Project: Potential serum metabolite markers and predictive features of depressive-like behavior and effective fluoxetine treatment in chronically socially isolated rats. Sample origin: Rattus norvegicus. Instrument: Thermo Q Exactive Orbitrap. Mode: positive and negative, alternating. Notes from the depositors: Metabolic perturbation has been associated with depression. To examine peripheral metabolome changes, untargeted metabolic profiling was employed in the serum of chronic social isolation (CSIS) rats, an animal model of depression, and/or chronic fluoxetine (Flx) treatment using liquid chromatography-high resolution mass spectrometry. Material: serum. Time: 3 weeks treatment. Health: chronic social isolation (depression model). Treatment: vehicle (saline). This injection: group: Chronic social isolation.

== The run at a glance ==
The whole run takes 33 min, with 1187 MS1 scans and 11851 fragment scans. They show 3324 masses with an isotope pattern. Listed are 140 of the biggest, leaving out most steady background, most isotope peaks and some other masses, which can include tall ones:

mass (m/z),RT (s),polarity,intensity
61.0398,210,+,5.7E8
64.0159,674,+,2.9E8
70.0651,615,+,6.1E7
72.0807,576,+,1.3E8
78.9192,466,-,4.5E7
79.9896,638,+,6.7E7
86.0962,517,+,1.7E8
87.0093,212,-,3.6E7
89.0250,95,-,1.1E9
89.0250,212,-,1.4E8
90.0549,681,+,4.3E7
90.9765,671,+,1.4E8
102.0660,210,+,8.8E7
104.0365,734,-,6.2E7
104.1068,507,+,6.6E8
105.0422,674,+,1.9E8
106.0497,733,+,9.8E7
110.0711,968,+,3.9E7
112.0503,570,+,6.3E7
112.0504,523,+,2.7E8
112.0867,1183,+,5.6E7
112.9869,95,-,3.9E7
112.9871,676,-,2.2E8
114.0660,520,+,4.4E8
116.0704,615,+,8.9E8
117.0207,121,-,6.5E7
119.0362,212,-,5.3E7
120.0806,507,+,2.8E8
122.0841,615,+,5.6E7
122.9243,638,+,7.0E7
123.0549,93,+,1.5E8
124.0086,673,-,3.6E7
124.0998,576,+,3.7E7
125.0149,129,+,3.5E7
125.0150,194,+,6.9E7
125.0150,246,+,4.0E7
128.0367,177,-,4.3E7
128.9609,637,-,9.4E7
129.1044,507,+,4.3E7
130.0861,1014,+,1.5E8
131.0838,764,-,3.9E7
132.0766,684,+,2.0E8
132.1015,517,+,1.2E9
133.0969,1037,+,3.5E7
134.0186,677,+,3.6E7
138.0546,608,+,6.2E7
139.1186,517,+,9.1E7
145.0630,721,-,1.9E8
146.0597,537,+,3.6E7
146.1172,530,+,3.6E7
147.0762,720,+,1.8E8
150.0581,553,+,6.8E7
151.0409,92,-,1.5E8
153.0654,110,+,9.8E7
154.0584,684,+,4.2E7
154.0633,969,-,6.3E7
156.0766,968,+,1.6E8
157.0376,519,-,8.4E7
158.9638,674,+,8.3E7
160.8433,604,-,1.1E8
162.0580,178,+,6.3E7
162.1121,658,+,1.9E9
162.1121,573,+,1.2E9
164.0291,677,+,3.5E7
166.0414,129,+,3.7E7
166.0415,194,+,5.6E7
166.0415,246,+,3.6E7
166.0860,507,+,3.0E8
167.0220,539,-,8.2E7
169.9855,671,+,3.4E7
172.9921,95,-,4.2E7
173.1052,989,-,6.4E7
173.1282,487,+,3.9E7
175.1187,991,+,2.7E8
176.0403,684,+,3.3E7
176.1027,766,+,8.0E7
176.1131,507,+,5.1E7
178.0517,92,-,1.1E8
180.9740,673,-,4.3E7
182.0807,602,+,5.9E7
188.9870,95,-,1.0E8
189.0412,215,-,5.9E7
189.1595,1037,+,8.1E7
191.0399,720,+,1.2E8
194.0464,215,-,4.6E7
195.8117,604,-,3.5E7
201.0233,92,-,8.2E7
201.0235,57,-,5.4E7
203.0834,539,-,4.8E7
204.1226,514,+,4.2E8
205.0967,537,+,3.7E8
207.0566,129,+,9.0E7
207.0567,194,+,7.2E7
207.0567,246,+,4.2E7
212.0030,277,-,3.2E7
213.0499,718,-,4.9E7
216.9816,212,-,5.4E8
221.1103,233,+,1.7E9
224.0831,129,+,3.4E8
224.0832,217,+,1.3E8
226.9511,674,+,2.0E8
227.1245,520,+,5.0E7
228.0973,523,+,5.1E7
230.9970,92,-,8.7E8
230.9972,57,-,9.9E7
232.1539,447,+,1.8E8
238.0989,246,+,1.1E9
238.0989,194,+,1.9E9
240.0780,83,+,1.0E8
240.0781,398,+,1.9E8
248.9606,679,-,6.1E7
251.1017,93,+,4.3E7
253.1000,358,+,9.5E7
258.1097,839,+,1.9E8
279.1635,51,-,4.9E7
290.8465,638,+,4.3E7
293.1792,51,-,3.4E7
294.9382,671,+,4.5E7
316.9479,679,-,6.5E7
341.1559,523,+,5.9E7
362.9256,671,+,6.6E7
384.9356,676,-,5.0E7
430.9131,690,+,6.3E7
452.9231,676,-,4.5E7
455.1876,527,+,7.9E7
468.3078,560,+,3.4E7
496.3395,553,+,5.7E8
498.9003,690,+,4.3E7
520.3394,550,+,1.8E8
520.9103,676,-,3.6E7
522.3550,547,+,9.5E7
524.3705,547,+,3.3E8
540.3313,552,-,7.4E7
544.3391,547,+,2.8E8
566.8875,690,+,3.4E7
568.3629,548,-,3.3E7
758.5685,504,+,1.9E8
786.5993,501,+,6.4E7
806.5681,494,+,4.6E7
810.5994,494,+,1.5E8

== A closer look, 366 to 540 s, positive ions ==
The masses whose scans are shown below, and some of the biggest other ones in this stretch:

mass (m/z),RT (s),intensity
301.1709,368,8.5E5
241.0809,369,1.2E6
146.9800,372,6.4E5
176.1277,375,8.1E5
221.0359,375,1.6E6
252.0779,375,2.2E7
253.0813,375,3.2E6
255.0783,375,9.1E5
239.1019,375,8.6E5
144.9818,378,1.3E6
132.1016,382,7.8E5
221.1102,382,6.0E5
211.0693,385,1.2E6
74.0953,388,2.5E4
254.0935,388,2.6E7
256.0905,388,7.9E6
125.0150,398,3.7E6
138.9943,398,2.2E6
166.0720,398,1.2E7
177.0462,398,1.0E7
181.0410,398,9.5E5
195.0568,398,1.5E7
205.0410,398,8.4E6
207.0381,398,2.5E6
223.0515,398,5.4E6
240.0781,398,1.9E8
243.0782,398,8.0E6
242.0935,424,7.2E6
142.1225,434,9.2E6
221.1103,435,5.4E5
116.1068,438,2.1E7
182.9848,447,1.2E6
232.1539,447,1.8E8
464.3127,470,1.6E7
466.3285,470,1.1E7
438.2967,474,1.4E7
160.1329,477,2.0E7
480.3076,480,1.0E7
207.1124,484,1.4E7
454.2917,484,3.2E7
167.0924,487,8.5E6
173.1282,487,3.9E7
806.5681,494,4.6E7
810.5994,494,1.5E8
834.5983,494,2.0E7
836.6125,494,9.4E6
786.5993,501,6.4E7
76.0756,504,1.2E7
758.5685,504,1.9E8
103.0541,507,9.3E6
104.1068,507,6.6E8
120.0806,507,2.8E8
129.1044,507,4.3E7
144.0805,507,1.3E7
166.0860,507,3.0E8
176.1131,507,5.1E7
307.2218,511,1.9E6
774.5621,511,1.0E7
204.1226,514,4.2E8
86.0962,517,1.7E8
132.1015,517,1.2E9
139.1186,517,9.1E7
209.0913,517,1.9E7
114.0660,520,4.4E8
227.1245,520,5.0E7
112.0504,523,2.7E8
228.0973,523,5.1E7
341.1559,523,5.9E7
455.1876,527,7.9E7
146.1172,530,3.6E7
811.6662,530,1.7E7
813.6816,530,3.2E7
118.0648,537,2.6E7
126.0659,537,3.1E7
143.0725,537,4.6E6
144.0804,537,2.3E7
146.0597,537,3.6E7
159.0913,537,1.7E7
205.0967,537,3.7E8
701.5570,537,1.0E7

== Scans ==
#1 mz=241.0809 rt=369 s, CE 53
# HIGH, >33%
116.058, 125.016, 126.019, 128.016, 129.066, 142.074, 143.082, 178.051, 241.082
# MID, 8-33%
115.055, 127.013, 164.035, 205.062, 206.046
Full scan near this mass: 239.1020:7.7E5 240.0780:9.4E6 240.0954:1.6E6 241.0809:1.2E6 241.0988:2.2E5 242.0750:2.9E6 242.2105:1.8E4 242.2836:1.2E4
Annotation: Best ion formula, uncertain: C12H15ClNO2+. What was isolated is the M+1 isotope of that ion.

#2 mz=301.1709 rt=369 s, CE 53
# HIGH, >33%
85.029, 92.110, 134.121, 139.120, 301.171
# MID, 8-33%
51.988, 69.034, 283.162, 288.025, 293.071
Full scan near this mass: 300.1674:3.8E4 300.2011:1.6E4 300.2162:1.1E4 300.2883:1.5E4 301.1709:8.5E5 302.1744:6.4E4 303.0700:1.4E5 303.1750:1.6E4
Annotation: Precursor loses H2O to 283.162, C6H10O5 to 139.120. No formula scored well. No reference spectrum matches.

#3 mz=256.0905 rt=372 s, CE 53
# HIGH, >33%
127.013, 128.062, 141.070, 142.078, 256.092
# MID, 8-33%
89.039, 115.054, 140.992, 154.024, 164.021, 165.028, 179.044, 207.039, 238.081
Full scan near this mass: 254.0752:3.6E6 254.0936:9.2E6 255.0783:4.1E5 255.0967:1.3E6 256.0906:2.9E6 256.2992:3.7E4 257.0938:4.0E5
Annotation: Best ion formula, uncertain: C13H17ClNO2+. What was isolated is the M+2 isotope of that ion.

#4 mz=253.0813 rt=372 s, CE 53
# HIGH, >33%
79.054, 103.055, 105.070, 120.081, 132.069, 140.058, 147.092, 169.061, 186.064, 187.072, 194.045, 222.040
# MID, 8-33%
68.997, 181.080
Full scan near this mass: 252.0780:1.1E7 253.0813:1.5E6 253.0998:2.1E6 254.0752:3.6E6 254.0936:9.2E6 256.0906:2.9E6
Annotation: Best ion formula, uncertain: C13H15ClNO2+. What was isolated is the M+1 isotope of that ion. The spectrum may be mixed.

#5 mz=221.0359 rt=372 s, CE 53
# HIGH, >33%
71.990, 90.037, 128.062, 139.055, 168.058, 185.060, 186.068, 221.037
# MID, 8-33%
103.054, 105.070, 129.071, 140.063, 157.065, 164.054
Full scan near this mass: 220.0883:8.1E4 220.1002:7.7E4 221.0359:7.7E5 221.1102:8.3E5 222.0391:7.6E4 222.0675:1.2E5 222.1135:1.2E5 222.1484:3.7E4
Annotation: Precursor loses HCl to 185.060. No formula scored well. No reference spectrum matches. The spectrum may be mixed.

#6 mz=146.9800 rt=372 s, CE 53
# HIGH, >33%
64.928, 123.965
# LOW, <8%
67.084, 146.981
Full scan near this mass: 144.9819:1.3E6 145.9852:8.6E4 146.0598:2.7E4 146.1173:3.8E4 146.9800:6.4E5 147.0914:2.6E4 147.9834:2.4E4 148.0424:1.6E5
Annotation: Likely inorganic or metal-containing ion. A better scan would help confirm this. Estimated probability 0.78.

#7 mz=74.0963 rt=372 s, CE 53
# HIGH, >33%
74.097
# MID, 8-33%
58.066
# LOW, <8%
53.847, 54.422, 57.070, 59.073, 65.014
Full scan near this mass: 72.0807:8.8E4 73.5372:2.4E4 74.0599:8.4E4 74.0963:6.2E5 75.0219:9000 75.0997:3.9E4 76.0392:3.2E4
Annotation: The ion is C4H12N+. Estimated probability 1.00.
Peak assignments: 57.070 C4H9+ loss of NH3; 58.066 C3H8N+ loss of CH4; 74.097 C4H12N+ (precursor)

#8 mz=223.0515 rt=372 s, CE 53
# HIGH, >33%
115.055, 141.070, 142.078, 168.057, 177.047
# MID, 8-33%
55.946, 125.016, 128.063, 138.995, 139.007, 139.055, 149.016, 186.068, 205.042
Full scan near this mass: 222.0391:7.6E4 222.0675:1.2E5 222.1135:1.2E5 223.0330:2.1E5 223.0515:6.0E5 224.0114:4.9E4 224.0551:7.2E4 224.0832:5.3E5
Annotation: Ion C12H12ClO2+, likely [M+H]+ of C12H11ClO2; structure open. Estimated probability 0.81.
Peak assignments: 115.055 C9H7+; 125.016 C7H6Cl+ loss of C5H6O2; 128.063 C10H8+•; 138.995 C7H4ClO+ loss of C5H8O; 139.055 C11H7+; 141.070 C11H9+ loss of CH3ClO2; 142.078 C11H10+•; 149.016 C9H6Cl+ loss of C3H6O2; 177.047 C11H10Cl+ loss of CH2O2; 205.042 C12H10ClO+ loss of H2O

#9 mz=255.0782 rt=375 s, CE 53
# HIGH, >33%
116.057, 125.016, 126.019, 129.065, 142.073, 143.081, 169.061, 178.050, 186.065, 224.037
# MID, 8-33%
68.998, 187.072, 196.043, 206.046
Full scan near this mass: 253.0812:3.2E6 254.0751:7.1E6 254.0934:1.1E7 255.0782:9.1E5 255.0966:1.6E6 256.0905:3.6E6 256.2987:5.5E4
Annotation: Precursor loses CH5N to 224.037. No formula scored well. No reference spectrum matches. The spectrum may be mixed.

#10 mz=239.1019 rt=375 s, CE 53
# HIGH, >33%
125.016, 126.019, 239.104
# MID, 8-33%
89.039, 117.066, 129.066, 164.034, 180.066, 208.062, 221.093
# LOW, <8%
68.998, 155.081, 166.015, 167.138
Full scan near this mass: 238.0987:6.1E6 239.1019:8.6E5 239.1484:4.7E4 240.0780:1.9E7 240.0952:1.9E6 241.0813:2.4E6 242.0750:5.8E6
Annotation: The ion is C13H17ClNO+. What was isolated is the M+1 isotope of that ion.

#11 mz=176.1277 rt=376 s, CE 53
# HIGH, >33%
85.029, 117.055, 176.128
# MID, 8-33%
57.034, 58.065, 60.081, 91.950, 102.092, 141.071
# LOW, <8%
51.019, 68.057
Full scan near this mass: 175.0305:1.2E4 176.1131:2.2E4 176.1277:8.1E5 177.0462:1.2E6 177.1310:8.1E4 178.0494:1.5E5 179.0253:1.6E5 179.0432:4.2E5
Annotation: The ion is C8H18NO3+. Estimated probability 1.00.
Peak assignments: 57.034 C3H5O+; 58.065 C3H8N+; 60.081 C3H10N+; 85.029 C4H5O2+; 102.092 C5H12NO+ loss of C3H6O2; 117.055 C5H9O3+ loss of C3H9N; 176.128 C8H18NO3+ (precursor)

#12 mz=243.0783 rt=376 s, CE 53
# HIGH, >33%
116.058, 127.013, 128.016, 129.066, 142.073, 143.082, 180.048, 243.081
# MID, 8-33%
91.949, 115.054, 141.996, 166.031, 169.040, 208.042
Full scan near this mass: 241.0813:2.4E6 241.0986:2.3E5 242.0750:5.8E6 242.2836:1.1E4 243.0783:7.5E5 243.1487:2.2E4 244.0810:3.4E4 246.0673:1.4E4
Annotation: Precursor loses H2O + NH3 to 208.042. No formula scored well. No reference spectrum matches.

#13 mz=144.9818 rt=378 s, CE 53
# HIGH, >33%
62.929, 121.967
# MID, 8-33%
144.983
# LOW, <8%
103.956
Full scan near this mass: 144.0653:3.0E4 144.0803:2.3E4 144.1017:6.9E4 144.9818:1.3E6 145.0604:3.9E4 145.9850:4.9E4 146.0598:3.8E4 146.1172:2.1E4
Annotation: Likely inorganic or metal-containing ion. Estimated probability 0.80.

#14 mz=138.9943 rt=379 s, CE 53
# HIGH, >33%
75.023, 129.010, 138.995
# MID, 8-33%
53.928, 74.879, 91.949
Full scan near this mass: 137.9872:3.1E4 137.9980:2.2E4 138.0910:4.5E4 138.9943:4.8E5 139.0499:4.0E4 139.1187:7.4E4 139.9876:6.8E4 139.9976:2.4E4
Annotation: Ion C7H4ClO+, likely [M+H-H2O]+ of C7H5ClO2; structure open. A better scan would help confirm this. Estimated probability 0.81.
Chance of each structure for C7H5ClO2 [M+H-H2O]+: 2-Chlorobenzoic acid, O=C(O)c1ccccc1Cl, p=35%; 4-Chlorobenzoic acid, O=C(O)c1ccc(Cl)cc1, p=11%; not listed, p=54%

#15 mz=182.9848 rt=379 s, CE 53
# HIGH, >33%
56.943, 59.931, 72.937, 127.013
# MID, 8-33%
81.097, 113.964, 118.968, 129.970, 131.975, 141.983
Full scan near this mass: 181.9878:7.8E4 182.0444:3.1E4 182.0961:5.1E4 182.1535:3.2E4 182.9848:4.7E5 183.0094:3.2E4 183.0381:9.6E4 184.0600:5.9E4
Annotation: Likely inorganic or metal-containing ion. Estimated probability 0.80.

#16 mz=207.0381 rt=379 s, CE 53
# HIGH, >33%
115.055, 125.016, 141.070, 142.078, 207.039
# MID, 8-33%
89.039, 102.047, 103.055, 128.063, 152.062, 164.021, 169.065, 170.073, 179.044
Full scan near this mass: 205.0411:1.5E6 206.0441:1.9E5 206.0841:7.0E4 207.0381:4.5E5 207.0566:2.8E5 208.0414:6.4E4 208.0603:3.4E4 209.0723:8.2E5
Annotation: Probably not a sample metabolite as such: calcium adduct ion, CaC9H13NS+. Estimated probability 0.53.

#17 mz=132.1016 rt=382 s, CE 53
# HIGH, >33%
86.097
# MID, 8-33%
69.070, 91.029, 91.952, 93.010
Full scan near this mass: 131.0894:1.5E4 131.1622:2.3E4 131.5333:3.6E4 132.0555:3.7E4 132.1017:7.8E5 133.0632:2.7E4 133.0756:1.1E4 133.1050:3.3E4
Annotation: Ion C6H14NO2+, likely [M+H]+ of C6H13NO2; structure open. Estimated probability 0.89.
Peak assignments: 69.070 C5H9+ loss of CH5NO2; 86.097 C5H12N+ loss of CH2O2
Chance of each structure for C6H13NO2 [M+H]+: Leucine, CC(C)CC(N)C(=O)O, p=34%; Isoleucine, CCC(C)C(N)C(=O)O, p=9%; Norleucine, CCCCC(N)C(=O)O, p=8%; not listed, p=49%

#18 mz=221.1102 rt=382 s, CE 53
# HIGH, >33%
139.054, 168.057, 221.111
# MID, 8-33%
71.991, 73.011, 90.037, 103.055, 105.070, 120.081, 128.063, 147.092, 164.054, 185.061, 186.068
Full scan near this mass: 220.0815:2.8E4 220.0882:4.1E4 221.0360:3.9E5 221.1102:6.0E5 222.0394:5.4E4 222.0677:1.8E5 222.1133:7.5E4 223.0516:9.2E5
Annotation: The ion is C12H17N2S+. Estimated probability 1.00. Class: Benzene and substituted derivatives.
Peak assignments: 71.991 C2H2NS+; 73.011 C3H5S+; 90.037 C3H8NS+; 103.055 C8H7+; 105.070 C8H9+; 120.081 C8H10N+; 128.063 C10H8+•; 147.092 C9H11N2+ loss of C3H6S; 164.054 C9H10NS+ loss of C3H7N; 221.111 C12H17N2S+ (precursor)

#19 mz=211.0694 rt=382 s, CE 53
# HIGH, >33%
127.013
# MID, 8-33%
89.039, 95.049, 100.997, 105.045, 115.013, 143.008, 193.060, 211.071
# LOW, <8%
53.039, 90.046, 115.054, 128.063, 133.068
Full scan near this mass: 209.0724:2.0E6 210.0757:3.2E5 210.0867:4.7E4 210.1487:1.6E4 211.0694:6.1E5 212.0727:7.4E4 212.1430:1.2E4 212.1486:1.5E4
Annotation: The ion is C12H14ClO+. What was isolated is the M+2 isotope of that ion.

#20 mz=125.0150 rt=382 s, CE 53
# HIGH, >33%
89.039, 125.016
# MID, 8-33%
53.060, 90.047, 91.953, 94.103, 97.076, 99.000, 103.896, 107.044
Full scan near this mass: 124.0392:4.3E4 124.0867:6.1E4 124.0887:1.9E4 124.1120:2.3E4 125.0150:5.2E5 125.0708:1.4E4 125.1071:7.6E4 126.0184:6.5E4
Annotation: The ion is C7H6Cl+. A better scan would help confirm this.

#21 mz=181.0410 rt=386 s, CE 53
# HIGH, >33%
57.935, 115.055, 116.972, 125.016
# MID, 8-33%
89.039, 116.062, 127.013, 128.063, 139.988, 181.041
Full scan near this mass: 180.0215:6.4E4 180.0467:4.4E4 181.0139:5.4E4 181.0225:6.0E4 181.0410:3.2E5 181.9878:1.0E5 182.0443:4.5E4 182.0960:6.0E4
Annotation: The ion is C10H10ClO+. This ion alone may not settle the call.

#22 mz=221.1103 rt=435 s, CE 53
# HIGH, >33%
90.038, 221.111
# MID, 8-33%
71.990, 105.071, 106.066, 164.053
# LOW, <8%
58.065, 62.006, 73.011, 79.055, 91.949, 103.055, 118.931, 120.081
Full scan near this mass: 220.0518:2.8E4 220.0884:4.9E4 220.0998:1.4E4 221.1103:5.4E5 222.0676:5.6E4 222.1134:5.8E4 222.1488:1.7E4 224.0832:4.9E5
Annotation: Likely Xylazine, Cc1cccc(C)c1NC1=NCCCS1 or a close isomer (C12H16N2S, [M+H]+). Estimated probability 0.87. Class: Benzene and substituted derivatives.
Peak assignments: 58.065 C3H8N+; 62.006 CH4NS+; 71.990 C2H2NS+; 73.011 C3H5S+; 79.055 C6H7+; 90.038 C3H8NS+; 103.055 C8H7+; 105.071 C8H9+; 106.066 C7H8N+; 120.081 C8H10N+; 164.053 C9H10NS+ loss of C3H7N; 221.111 C12H17N2S+ (precursor)
Chance of each structure for C12H16N2S [M+H]+: Xylazine, Cc1cccc(C)c1NC1=NCCCS1, p=42%; not listed, p=58%

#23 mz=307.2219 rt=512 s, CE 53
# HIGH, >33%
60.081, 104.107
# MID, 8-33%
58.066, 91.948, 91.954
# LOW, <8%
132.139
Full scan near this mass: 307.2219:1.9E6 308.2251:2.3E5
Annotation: Tentative formulas, best first: C14H31N2O5+ 0.33. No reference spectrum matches.

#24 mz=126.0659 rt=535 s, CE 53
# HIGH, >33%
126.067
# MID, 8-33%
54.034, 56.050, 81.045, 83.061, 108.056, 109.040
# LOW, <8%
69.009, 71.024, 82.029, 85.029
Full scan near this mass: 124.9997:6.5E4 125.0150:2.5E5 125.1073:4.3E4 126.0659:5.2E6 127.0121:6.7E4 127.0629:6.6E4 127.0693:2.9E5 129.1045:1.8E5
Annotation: [M+H]+ of 5-methylcytosine (C5H7N3O); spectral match. Cc1c[nH]c(=O)nc1N.
Peak assignments: 54.034 C3H4N+ loss of C2H4N2O; 56.050 C3H6N+ loss of C2H2N2O; 71.024 C2H3N2O+ loss of C3H5N; 81.045 C4H5N2+ loss of CH3NO; 82.029 C4H4NO+ loss of CH4N2; 83.061 C4H7N2+ loss of HNCO; 108.056 C5H6N3+ loss of H2O; 109.040 C5H5N2O+ loss of NH3; 126.067 C5H8N3O+ (precursor)

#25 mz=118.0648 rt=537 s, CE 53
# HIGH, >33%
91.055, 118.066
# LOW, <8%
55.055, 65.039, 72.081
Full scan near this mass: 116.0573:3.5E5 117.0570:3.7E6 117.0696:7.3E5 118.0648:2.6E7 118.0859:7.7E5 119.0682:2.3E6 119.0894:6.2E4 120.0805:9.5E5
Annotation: The ion is C8H8N+. Estimated probability 1.00. Class: Indoles and derivatives.
Peak assignments: 65.039 C5H5+ loss of C3H3N; 91.055 C7H7+ loss of HCN; 118.066 C8H8N+ (precursor)

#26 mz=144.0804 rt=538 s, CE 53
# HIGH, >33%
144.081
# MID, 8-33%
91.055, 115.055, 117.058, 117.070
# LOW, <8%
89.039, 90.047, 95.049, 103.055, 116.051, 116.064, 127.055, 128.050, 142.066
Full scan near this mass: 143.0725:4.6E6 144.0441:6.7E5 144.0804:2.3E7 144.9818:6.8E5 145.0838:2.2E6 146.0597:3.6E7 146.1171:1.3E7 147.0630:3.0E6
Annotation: The ion is C10H10N+. Estimated probability 1.00.
Peak assignments: 89.039 C7H5+ loss of C3H5N; 91.055 C7H7+ loss of C3H3N; 103.055 C8H7+ loss of C2H3N; 115.055 C9H7+ loss of CH3N; 116.051 C8H6N+ loss of C2H4; 117.058 C8H7N+•; 117.070 C9H9+ loss of HCN; 127.055 C10H7+ loss of NH3; 128.050 C9H6N+ loss of CH4; 144.081 C10H10N+ (precursor)

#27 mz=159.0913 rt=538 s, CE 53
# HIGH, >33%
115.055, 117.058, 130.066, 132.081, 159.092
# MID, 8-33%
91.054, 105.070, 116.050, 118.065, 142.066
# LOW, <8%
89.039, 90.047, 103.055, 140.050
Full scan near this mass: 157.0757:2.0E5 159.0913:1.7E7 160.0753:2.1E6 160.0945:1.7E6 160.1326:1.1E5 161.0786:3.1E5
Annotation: Ion C10H11N2+, likely [M+H]+ of C10H10N2; structure open. Estimated probability 0.94.
Peak assignments: 89.039 C7H5+ loss of C3H6N2; 91.054 C7H7+ loss of C3H4N2; 103.055 C8H7+ loss of C2H4N2; 105.070 C8H9+ loss of C2H2N2; 115.055 C9H7+ loss of CH4N2; 116.050 C8H6N+ loss of C2H5N; 117.058 C8H7N+•; 118.065 C8H8N+ loss of C2H3N; 130.066 C9H8N+ loss of CH3N; 132.081 C9H10N+ loss of HCN; 142.066 C10H8N+ loss of NH3; 159.092 C10H11N2+ (precursor)
Chance of each structure for C10H10N2 [M+H]+: 1,2,3,4-tetrahydropyrrolo[2,3-b]indole, c1ccc2c3c([nH]c2c1)NCC3, p=39%; 3-(aziridin-2-yl)-1H-indole, c1ccc2c(C3CN3)c[nH]c2c1, p=10%; 2-(1H-indol-3-yl)ethanimine, N=CCc1c[nH]c2ccccc12, p=6%; not listed, p=45%

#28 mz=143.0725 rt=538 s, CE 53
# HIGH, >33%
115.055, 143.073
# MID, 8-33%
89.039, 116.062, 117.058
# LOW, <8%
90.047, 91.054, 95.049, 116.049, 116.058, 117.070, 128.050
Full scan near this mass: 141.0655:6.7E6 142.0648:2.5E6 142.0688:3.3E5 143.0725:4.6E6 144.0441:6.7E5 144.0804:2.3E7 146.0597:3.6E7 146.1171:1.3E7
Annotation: Level 4: C5H8FN4+.
Peak assignments: 116.062 C4H7FN3+ loss of HCN; 143.073 C5H8FN4+ (precursor)

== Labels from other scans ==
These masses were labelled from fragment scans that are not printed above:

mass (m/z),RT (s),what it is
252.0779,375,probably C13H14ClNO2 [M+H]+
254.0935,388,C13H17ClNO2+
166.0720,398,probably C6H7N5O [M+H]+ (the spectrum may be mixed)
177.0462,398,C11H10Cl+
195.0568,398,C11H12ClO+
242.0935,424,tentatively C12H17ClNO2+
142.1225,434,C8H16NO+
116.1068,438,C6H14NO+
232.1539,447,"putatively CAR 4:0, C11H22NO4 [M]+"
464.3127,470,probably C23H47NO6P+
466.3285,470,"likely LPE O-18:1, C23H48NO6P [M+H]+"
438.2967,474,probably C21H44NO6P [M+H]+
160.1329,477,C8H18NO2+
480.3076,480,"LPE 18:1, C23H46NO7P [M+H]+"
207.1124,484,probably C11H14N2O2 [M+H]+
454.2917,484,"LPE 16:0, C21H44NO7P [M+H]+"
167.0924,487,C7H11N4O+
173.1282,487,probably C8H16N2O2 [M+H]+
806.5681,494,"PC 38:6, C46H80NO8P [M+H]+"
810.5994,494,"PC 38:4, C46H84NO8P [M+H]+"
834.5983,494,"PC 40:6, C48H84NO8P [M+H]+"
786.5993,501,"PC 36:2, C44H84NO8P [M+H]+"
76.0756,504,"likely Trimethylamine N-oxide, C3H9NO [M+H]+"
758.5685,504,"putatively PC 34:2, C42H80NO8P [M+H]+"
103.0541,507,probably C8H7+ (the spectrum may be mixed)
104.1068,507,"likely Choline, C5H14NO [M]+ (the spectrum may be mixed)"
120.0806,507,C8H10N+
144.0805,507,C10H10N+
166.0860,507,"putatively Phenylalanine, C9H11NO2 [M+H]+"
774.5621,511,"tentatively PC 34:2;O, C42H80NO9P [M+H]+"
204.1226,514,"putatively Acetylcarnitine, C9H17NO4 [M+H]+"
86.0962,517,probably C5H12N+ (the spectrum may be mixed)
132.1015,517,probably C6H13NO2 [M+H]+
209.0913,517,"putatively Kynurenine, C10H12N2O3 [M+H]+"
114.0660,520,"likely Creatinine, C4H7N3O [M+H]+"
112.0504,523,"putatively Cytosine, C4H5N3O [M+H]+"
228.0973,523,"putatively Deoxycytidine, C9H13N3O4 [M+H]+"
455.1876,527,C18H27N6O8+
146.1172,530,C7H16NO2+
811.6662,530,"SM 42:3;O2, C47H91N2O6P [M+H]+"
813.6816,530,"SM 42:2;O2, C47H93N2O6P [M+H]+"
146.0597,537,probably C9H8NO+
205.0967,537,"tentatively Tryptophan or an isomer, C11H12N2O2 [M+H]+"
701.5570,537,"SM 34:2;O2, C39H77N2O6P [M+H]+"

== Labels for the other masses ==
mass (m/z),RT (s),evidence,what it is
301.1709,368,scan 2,no label
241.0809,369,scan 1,perhaps an isotope peak of C12H15ClNO2+
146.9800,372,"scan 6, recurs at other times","probably an inorganic or metal-containing ion (perhaps background, or a peak's tail)"
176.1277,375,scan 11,C8H18NO3+
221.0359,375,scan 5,no label
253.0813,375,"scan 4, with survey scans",probably an isotope peak of 252.0779
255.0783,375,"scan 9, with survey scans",probably an isotope peak of 252.0779
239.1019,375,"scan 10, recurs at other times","perhaps an isotope peak of C13H17ClNO+ (perhaps background, or a peak's tail)"
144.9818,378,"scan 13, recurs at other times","probably an inorganic or metal-containing ion (perhaps background, or a peak's tail)"
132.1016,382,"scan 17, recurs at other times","probably C6H13NO2 [M+H]+ (perhaps background, or a peak's tail)"
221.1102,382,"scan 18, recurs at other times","C12H17N2S+ (perhaps background, or a peak's tail)"
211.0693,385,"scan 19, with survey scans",probably an isotope peak of 209.0723
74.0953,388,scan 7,C4H12N+
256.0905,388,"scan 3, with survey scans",probably an isotope peak of 254.0935
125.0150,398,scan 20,probably C7H6Cl+
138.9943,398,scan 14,probably C7H5ClO2 [M+H-H2O]+
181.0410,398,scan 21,probably C10H10ClO+
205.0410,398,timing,probably [M+H-H2O]+ of the molecule that gives 223.0515 (C12H11ClO2)
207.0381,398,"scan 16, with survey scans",probably an isotope peak of 205.0410
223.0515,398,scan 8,probably C12H11ClO2 [M+H]+
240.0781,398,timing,probably [M+NH4]+ of the molecule that gives 223.0515 (C12H11ClO2)
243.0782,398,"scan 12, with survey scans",probably an isotope peak of 240.0781
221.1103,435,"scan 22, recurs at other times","likely Xylazine or an isomer, C12H16N2S [M+H]+ (perhaps background, or a peak's tail)"
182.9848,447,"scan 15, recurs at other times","probably an inorganic or metal-containing ion (perhaps background, or a peak's tail)"
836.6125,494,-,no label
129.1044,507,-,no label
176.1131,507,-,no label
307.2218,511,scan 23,no label
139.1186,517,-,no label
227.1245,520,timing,probably [2M+H]+ of the molecule that gives 114.0660 (likely Creatinine)
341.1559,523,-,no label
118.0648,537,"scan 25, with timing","C8H8N+, probably an in-source fragment of the molecule that gives 159.0913 (C10H10N2)"
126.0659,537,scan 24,"putatively 5-methylcytosine, C5H7N3O [M+H]+"
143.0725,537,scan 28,C5H8FN4+
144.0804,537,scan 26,C10H10N+
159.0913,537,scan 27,probably C10H10N2 [M+H]+

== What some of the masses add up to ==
- At 398 s, 3 masses probably come from one molecule, C12H11ClO2: 223.0515 [M+H]+, 240.0781 [M+NH4]+ and 205.0410 [M+H-H2O]+.
- At 520 s, 2 masses probably come from one molecule, likely Creatinine (C4H7N3O): 114.0660 [M+H]+ and 227.1245 [2M+H]+.
- At 537 s, 2 masses probably come from one molecule, C10H10N2: 159.0913 [M+H]+ and 118.0648 fragment.